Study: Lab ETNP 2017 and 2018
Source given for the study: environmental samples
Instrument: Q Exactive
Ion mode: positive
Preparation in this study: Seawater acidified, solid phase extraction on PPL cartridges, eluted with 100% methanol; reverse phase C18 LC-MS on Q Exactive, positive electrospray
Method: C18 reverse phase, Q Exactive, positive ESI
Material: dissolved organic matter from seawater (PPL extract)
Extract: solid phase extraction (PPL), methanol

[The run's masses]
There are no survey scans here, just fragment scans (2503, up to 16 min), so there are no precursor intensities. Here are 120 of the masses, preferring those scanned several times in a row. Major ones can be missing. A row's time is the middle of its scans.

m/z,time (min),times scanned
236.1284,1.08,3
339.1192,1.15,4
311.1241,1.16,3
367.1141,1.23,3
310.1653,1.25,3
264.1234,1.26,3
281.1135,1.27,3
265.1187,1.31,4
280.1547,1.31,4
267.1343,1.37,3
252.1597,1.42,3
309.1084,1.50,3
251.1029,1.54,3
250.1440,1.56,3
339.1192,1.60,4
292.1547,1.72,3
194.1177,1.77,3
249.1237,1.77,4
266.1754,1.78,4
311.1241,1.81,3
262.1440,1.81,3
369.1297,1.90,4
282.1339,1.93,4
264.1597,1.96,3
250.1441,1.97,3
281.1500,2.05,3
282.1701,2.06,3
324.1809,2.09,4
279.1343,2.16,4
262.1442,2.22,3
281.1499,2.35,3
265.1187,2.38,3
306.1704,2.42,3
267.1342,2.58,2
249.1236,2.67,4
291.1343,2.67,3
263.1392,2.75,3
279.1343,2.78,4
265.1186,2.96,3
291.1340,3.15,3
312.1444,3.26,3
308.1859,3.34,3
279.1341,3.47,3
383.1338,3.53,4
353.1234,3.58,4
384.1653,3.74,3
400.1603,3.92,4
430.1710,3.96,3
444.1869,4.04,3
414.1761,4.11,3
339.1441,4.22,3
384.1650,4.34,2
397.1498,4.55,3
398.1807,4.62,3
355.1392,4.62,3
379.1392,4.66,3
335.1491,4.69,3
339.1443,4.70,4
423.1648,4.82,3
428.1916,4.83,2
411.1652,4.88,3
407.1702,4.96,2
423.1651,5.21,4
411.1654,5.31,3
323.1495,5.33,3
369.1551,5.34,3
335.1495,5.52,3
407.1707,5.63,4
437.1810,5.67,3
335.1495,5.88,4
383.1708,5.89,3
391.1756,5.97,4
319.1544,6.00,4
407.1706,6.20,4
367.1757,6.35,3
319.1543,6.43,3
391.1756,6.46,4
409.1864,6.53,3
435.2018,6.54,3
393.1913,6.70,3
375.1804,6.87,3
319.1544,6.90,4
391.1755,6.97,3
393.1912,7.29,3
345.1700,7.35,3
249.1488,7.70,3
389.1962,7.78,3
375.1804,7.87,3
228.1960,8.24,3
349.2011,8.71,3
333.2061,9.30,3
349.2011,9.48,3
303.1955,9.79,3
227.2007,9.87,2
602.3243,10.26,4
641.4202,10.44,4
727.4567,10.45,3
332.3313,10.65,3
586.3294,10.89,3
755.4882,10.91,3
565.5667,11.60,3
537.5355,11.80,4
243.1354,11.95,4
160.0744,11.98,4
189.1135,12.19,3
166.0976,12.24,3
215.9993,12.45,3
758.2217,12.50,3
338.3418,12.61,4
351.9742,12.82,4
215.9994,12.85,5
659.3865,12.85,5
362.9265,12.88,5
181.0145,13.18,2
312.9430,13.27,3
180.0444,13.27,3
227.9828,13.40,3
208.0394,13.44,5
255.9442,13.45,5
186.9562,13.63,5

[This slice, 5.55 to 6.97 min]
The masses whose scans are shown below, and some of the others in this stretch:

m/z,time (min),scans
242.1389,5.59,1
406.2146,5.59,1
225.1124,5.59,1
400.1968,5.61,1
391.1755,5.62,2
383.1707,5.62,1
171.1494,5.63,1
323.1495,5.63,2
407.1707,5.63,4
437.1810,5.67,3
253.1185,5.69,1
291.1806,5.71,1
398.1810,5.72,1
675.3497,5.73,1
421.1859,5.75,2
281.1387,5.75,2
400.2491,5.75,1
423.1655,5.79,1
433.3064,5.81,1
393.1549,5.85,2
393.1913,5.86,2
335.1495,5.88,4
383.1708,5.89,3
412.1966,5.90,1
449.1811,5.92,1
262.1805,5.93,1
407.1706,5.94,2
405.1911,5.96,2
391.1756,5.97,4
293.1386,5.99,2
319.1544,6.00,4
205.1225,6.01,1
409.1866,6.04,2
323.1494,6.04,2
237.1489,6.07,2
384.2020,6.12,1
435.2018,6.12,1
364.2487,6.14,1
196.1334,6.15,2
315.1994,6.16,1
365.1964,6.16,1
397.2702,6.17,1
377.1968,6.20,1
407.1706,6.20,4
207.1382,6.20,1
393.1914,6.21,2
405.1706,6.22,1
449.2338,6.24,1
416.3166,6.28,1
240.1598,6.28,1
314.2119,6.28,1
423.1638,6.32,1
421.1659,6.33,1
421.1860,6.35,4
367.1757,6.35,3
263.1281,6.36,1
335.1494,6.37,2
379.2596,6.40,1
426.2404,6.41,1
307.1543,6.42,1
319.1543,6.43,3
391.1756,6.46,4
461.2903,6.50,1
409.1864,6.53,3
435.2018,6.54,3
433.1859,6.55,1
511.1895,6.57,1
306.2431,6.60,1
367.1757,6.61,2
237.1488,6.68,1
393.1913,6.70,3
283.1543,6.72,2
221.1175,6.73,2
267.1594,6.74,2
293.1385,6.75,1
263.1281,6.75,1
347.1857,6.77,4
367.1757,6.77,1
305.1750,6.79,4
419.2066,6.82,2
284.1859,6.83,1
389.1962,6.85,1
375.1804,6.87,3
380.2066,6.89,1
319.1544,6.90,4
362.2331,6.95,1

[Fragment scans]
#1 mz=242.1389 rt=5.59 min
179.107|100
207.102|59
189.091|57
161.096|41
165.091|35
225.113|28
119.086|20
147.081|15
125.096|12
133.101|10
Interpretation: Composition C12H20NO4+; not identified further.
Assigned peaks:
  225.113 C12H17O4+ loss of NH3
  207.102 C12H15O3+ loss of H2O + NH3
  189.091 C12H13O2+ loss of 2 H2O + NH3
  179.107 C11H15O2+ loss of CH5NO2
  165.091 C10H13O2+ loss of C2H7NO2
  161.096 C11H13O+
  147.081 C10H11O+
  125.096 C8H13O+
  119.086 C9H11+

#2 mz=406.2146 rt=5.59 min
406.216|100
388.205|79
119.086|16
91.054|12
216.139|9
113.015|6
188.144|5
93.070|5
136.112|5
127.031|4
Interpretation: Ion C23H33ClNO3+, likely [M+H]+ of C23H32ClNO3; structure open.
Possible structures for C23H32ClNO3 [M+H]+ (probability):
  halichlorine, CC1C=CC(O)C=C(Cl)CCOC(=O)C2=CCC3CCCC4(CCCC14)N3C2 0.19
  not listed 0.81
Assigned peaks:
  406.216 C23H33ClNO3+ (precursor)
  388.205 C23H31ClNO2+ loss of H2O
  216.139 C14H18NO+
  188.144 C13H18N+
  136.112 C9H14N+
  127.031 C7H8Cl+
  119.086 C9H11+
  113.015 C6H6Cl+
  93.070 C7H9+
  91.054 C7H7+

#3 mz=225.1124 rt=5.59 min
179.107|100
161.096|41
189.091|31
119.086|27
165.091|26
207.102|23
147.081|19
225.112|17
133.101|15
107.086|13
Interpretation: Composition C12H17O4+; not identified further.
Assigned peaks:
  225.112 C12H17O4+ (precursor)
  207.102 C12H15O3+ loss of H2O
  189.091 C12H13O2+ loss of 2 H2O
  179.107 C11H15O2+ loss of CH2O2
  165.091 C10H13O2+ loss of C2H4O2
  161.096 C11H13O+ loss of CH2O2 + H2O
  147.081 C10H11O+ loss of C2H6O3
  119.086 C9H11+
  107.086 C8H11+

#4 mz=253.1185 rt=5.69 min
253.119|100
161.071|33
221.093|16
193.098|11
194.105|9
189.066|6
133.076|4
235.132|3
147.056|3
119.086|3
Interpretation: Ion C12H17N2O4+, likely [M+H]+ of C12H16N2O4; structure open.
Possible structures for C12H16N2O4 [M+H]+ (probability):
  methyl 3-[5-(3-methoxy-3-oxopropyl)pyrazin-2-yl]propanoate, COC(=O)CCc1cnc(CCC(=O)OC)cn1 0.11
  not listed 0.89
Assigned peaks:
  253.119 C12H17N2O4+ (precursor)
  221.093 C11H13N2O3+ loss of CH4O
  194.105 C10H14N2O2+•
  193.098 C10H13N2O2+ loss of C2H4O2
  189.066 C10H9N2O2+
  161.071 C9H9N2O+ loss of C3H8O3
  147.056 C8H7N2O+
  133.076 C8H9N2+
  119.086 C9H11+

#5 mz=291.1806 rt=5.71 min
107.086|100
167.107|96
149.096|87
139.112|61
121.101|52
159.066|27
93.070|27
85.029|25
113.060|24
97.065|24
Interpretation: Ion C14H27O6+, likely [M+H]+ of C14H26O6; structure open.
Assigned peaks:
  159.066 C7H11O4+
  149.096 C10H13O+
  139.112 C9H15O+
  121.101 C9H13+
  113.060 C6H9O2+
  107.086 C8H11+
  97.065 C6H9O+
  93.070 C7H9+
  85.029 C4H5O2+

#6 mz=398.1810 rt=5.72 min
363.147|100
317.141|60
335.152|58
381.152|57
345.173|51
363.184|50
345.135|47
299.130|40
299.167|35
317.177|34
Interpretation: Composition C19H28NO8+; not identified further. This scan alone may not settle the call.

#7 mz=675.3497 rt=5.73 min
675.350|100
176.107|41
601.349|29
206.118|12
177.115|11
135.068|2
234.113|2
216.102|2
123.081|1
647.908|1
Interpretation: Tentative formulas, best first: C35H51N2O11+, score 0.18. Mass differences fit C2H2O3 to 601.349.

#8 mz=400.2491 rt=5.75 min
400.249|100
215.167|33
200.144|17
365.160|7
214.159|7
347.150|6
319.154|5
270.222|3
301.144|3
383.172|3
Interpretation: Best ion formula, uncertain: C24H34NO4+.
Assigned peaks:
  400.249 C24H34NO4+ (precursor)
  301.144 C18H21O4+ loss of C6H13N
  270.222 C19H28N+
  215.167 C15H21N+•
  214.159 C15H20N+
  200.144 C14H18N+

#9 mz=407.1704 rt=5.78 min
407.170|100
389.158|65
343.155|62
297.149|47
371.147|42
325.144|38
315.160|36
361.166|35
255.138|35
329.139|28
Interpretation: Ion C21H27O8+, likely [M+H]+ of C21H26O8; structure open.
Assigned peaks:
  407.170 C21H27O8+ (precursor)
  361.166 C20H25O6+ loss of CH2O2
  343.155 C20H23O5+ loss of CH2O2 + H2O
  329.139 C19H21O5+ loss of C2H6O3
  325.144 C20H21O4+
  315.160 C19H23O4+ loss of C2H4O4
  297.149 C19H21O3+
  255.138 C17H19O2+

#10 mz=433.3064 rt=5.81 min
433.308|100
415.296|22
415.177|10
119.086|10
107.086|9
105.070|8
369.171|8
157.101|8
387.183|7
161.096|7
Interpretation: Ion C25H41N2O4+, likely [M+H]+ of C25H40N2O4; structure open.
Assigned peaks:
  433.308 C25H41N2O4+ (precursor)
  415.296 C25H39N2O3+ loss of H2O
  161.096 C11H13O+
  157.101 C12H13+
  119.086 C9H11+
  107.086 C8H11+
  105.070 C8H9+

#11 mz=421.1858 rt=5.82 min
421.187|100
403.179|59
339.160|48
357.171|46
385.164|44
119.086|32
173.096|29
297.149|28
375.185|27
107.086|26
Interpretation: Ion C22H29O8+, likely [M+H]+ of C22H28O8; structure open.
Assigned peaks:
  421.187 C22H29O8+ (precursor)
  357.171 C21H25O5+ loss of CH2O2 + H2O
  339.160 C21H23O4+
  297.149 C19H21O3+
  173.096 C12H13O+
  119.086 C9H11+
  107.086 C8H11+

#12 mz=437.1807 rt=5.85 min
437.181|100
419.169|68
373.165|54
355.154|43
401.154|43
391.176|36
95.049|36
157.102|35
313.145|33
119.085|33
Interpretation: Ion C22H29O9+, likely [M+H]+ of C22H28O9; structure open. Likely class: Prenol lipids.
Assigned peaks:
  437.181 C22H29O9+ (precursor)
  391.176 C21H27O7+ loss of CH2O2
  373.165 C21H25O6+ loss of CH2O2 + H2O
  355.154 C21H23O5+
  313.145 C19H21O4+
  157.102 C12H13+
  119.085 C9H11+
  95.049 C6H7O+

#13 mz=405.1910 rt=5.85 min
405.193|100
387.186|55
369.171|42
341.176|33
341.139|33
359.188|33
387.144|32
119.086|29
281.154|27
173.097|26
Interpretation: Ion C22H29O7+, likely [M+H]+ of C22H28O7; structure open.
Assigned peaks:
  405.193 C22H29O7+ (precursor)
  369.171 C22H25O5+ loss of 2 H2O
  341.176 C21H25O4+ loss of CH2O2 + H2O
  341.139 C20H21O5+
  281.154 C19H21O2+
  173.097 C12H13O+
  119.086 C9H11+

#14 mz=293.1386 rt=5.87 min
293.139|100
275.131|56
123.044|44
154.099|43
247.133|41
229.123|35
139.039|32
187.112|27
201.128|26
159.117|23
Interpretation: Composition C16H21O5+; not identified further.
Assigned peaks:
  293.139 C16H21O5+ (precursor)
  247.133 C15H19O3+ loss of CH2O2
  229.123 C15H17O2+ loss of CH2O2 + H2O
  201.128 C14H17O+ loss of C2H4O4
  187.112 C13H15O+
  159.117 C12H15+
  139.039 C7H7O3+
  123.044 C7H7O2+

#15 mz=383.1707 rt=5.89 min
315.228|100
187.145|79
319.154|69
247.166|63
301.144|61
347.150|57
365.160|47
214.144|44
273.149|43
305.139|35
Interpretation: Ion C19H27O8+, likely [M+H]+ of C19H26O8; structure open.
Assigned peaks:
  365.160 C19H25O7+ loss of H2O
  347.150 C19H23O6+ loss of 2 H2O
  319.154 C18H23O5+ loss of CH2O2 + H2O
  305.139 C17H21O5+ loss of C2H6O3
  301.144 C18H21O4+
  273.149 C17H21O3+

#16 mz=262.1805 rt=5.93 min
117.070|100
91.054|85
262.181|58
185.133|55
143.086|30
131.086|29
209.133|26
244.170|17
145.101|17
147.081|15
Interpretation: Composition C16H24NO2+; not identified further.
Assigned peaks:
  262.181 C16H24NO2+ (precursor)
  244.170 C16H22NO+ loss of H2O
  209.133 C16H17+ loss of 2 H2O + NH3
  185.133 C14H17+ loss of C2H7NO2
  147.081 C10H11O+
  143.086 C11H11+
  131.086 C10H11+
  117.070 C9H9+
  91.054 C7H7+

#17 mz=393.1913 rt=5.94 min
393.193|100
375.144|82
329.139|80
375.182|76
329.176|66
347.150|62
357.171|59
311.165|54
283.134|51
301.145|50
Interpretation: Ion C21H29O7+, likely [M+H]+ of C21H28O7; structure open. Likely class: Prenol lipids.
Assigned peaks:
  393.193 C21H29O7+ (precursor)
  375.182 C21H27O6+ loss of H2O
  357.171 C21H25O5+ loss of 2 H2O
  347.150 C19H23O6+ loss of C2H6O
  329.176 C20H25O4+ loss of CH2O2 + H2O
  329.139 C19H21O5+
  311.165 C20H23O3+
  301.145 C18H21O4+ loss of C3H8O3
  283.134 C18H19O3+

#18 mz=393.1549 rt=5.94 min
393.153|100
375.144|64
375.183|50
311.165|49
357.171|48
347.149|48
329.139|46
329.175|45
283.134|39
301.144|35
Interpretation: Best ion formula, uncertain: C20H25O8+.
Assigned peaks:
  393.153 C20H25O8+ (precursor)
  375.144 C20H23O7+ loss of H2O
  347.149 C19H23O6+ loss of CH2O2
  329.139 C19H21O5+ loss of CH2O2 + H2O
  301.144 C18H21O4+ loss of C2H4O4
  283.134 C18H19O3+

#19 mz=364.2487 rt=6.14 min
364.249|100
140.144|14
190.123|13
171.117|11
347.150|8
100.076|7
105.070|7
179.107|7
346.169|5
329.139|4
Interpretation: Best ion formula, uncertain: C21H34NO4+.
Assigned peaks:
  364.249 C21H34NO4+ (precursor)
  190.123 C12H16NO+
  179.107 C11H15O2+
  171.117 C13H15+
  140.144 C9H18N+
  105.070 C8H9+
  100.076 C5H10NO+

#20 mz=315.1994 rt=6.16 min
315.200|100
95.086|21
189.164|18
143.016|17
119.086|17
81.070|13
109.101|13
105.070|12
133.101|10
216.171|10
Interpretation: Tentative formulas, best first: C17H31O3S+, score 0.30. Small ions: 109.101 C8H13+, 105.070 C8H9+, 95.086 C7H11+, 81.070 C6H9+.

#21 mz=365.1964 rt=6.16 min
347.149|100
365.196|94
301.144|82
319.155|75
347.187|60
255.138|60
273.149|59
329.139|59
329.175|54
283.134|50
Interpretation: Ion C20H29O6+, likely [M+H]+ of C20H28O6; structure open.
Assigned peaks:
  365.196 C20H29O6+ (precursor)
  347.187 C20H27O5+ loss of H2O
  329.175 C20H25O4+ loss of 2 H2O
  319.155 C18H23O5+ loss of C2H6O
  301.144 C18H21O4+
  283.134 C18H19O3+
  273.149 C17H21O3+ loss of C3H8O3
  255.138 C17H19O2+

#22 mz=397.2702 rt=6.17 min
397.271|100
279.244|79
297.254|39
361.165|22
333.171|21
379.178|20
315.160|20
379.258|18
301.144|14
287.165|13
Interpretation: Tentative formulas, best first: C21H37N2O5+, score 0.71. If right, neutral C21H36N2O5, [M+H]+. Under C21H37N2O5+: assigned ions: 297.254 C17H33N2O2+, 287.165 C18H23O3+, 279.244 C17H31N2O+.

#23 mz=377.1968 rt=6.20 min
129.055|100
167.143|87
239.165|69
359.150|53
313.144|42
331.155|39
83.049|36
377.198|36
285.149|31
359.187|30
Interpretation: Ion C21H29O6+, likely [M+H]+ of C21H28O6; structure open.
Assigned peaks:
  377.198 C21H29O6+ (precursor)
  331.155 C19H23O5+ loss of C2H6O
  313.144 C19H21O4+
  285.149 C18H21O3+ loss of C3H8O3
  239.165 C14H23O3+
  167.143 C11H19O+
  129.055 C6H9O3+
  83.049 C5H7O+

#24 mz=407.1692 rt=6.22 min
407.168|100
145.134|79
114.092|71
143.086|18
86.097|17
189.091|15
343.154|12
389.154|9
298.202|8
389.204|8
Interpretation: Likely metal adduct ion.

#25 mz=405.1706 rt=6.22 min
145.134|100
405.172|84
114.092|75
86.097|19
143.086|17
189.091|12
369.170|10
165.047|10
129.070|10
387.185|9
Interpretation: Small ions: 145.134 C7H17N2O+, 143.086 C11H11+, 129.070 C10H9+, 114.092 C6H12NO+, 86.097 C5H12N+. Commonly read as 86.097 (leucine or isoleucine immonium), though other structures fit.

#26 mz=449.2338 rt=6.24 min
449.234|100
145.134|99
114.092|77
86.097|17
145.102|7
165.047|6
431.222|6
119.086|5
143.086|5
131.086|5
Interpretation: Small ions: 145.134 C7H17N2O+, 143.086 C11H11+, 131.086 C10H11+, 119.086 C9H11+, 114.092 C6H12NO+, 86.097 C5H12N+. Commonly read as 86.097 (leucine or isoleucine immonium), though other structures fit.

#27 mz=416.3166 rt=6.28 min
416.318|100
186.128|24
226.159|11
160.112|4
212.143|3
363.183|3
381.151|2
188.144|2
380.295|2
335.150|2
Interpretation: Ion C26H42NO3+, likely [M+H]+ of C26H41NO3; structure open.
Assigned peaks:
  416.318 C26H42NO3+ (precursor)
  380.295 C26H38NO+ loss of 2 H2O
  226.159 C16H20N+
  212.143 C15H18N+
  188.144 C13H18N+
  186.128 C13H16N+
  160.112 C11H14N+

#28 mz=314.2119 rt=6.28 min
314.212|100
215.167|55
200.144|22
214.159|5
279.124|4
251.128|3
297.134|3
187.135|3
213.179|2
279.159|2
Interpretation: Ion C20H28NO2+, likely [M+H]+ of C20H27NO2; structure open.
Assigned peaks:
  314.212 C20H28NO2+ (precursor)
  215.167 C15H21N+•
  214.159 C15H20N+
  200.144 C14H18N+

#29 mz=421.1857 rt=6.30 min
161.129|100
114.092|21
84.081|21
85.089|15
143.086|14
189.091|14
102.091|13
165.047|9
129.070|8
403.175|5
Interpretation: Small ions: 161.129 C7H17N2O2+, 143.086 C11H11+, 129.070 C10H9+, 114.092 C6H12NO+, 102.091 C5H12NO+, 84.081 C5H10N+. Commonly read as 84.081 (lysine or pipecolate immonium), though other structures fit.

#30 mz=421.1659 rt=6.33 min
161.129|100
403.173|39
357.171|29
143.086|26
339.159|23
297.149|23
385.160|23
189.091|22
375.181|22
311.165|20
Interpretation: Small ions: 161.129 C7H17N2O2+, 143.086 C11H11+.

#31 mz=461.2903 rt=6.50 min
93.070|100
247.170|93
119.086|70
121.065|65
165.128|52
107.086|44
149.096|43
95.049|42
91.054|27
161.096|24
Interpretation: Composition C27H41O6+; not identified further.
Assigned peaks:
  247.170 C16H23O2+
  165.128 C11H17O+
  161.096 C11H13O+
  149.096 C10H13O+
  121.065 C8H9O+
  119.086 C9H11+
  107.086 C8H11+
  95.049 C6H7O+
  93.070 C7H9+
  91.054 C7H7+

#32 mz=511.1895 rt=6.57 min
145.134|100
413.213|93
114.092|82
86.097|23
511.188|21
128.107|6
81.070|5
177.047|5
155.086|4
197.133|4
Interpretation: Mass differences fit H3PO4 to 413.213. Small ions: 145.134 C7H17N2O+, 128.107 C7H14NO+, 114.092 C6H12NO+, 86.097 C5H12N+, 81.070 C6H9+. Commonly read as 86.097 (leucine or isoleucine immonium), though other structures fit.

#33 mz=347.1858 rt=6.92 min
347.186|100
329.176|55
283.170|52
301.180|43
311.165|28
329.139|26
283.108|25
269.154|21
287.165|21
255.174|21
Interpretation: Composition C20H27O5+; not identified further.
Assigned peaks:
  347.186 C20H27O5+ (precursor)
  329.176 C20H25O4+ loss of H2O
  311.165 C20H23O3+ loss of 2 H2O
  301.180 C19H25O3+ loss of CH2O2
  287.165 C18H23O3+ loss of C2H4O2
  283.170 C19H23O2+ loss of CH2O2 + H2O
  269.154 C18H21O2+ loss of C2H6O3
  255.174 C18H23O+ loss of C2H4O4

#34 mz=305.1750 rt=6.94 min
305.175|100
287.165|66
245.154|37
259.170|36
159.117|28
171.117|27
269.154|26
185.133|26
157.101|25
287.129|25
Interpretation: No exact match. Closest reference: parthenolide, C=C1C(=O)OC2C1CCC(C)=CCCC1(C)OC21 ([M+H]+ 249.1485), shifted by +56.0262 (+C3H4O). Ion C18H25O4+, neutral C18H24O4. Treat the relationship as a lead only.
Assigned peaks:
  305.175 C18H25O4+ (precursor)
  287.165 C18H23O3+ loss of H2O
  269.154 C18H21O2+ loss of 2 H2O
  259.170 C17H23O2+ loss of CH2O2
  245.154 C16H21O2+ loss of C2H4O2
  185.133 C14H17+
  171.117 C13H15+
  159.117 C12H15+
  157.101 C12H13+

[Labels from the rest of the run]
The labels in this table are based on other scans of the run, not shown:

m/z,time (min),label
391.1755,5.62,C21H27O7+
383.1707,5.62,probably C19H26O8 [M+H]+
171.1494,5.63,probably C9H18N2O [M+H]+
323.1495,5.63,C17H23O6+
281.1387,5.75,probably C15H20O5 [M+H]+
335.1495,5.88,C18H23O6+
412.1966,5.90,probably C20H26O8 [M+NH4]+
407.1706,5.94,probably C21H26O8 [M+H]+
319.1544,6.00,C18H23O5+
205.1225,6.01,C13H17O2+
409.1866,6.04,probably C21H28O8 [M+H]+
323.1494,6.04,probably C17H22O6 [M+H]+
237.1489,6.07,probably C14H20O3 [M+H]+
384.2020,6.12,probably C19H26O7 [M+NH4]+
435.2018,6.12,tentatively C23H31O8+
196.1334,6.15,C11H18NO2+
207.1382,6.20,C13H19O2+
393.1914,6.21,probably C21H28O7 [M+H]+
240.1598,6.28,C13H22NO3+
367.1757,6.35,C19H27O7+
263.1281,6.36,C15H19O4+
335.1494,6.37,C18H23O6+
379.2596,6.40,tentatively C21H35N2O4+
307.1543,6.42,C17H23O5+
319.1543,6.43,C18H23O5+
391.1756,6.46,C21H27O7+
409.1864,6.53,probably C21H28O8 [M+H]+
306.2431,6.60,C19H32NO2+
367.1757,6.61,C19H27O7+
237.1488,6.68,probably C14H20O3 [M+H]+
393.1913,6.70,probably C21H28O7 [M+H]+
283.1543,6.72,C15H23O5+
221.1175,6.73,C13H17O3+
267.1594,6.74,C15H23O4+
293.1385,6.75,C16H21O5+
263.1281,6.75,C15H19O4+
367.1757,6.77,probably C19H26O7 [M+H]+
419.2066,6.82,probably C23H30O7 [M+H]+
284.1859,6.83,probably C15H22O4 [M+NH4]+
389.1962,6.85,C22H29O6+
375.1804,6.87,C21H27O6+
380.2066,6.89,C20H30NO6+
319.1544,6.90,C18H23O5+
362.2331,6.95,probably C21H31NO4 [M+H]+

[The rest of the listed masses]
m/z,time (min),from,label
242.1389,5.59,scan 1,C12H20NO4+
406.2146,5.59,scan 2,probably C23H32ClNO3 [M+H]+
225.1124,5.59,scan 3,C12H17O4+
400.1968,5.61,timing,probably [M+NH4]+ of the molecule that gives 383.1707 (C19H26O8)
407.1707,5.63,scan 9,probably C21H26O8 [M+H]+
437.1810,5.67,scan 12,probably C22H28O9 [M+H]+
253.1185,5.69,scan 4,probably C12H16N2O4 [M+H]+
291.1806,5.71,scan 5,probably C14H26O6 [M+H]+
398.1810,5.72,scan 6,probably C19H28NO8+
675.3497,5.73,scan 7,unknown
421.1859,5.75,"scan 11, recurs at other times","probably C22H28O8 [M+H]+ (perhaps background, or a peak's tail)"
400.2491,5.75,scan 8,tentatively C24H34NO4+
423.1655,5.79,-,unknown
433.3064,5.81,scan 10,probably C25H40N2O4 [M+H]+
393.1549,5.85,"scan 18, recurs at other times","tentatively C20H25O8+ (perhaps background, or a peak's tail)"
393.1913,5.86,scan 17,probably C21H28O7 [M+H]+
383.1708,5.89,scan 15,probably C19H26O8 [M+H]+
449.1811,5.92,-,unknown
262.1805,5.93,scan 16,C16H24NO2+
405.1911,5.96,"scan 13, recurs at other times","probably C22H28O7 [M+H]+ (perhaps background, or a peak's tail)"
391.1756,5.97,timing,probably [M+H-H2O]+ of the molecule that gives 409.1866 (C21H28O8)
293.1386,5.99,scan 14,C16H21O5+
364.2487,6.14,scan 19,tentatively C21H34NO4+
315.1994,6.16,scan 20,unknown
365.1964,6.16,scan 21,probably C20H28O6 [M+H]+
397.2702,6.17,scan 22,unknown
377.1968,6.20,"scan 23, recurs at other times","probably C21H28O6 [M+H]+ (perhaps background, or a peak's tail)"
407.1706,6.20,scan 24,probably a metal adduct ion
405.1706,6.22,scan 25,unknown
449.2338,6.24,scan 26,unknown
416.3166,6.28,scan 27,probably C26H41NO3 [M+H]+
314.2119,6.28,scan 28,probably C20H27NO2 [M+H]+
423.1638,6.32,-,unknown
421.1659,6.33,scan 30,unknown
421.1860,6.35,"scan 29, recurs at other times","unknown (perhaps background, or a peak's tail)"
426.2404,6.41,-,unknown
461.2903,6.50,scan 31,C27H41O6+
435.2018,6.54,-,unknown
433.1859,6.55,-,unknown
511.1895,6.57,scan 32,unknown
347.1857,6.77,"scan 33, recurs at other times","C20H27O5+ (perhaps background, or a peak's tail)"
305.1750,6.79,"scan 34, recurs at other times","probably C18H24O4 [M+H]+ (perhaps background, or a peak's tail)"

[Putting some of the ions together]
- At 5.62 min, 2 masses probably come from one molecule, C19H26O8: 383.1707 [M+H]+ and 400.1968 [M+NH4]+.
- At 6.04 min, 2 masses probably come from one molecule, C21H28O8: 409.1866 [M+H]+ and 391.1756 [M+H-H2O]+.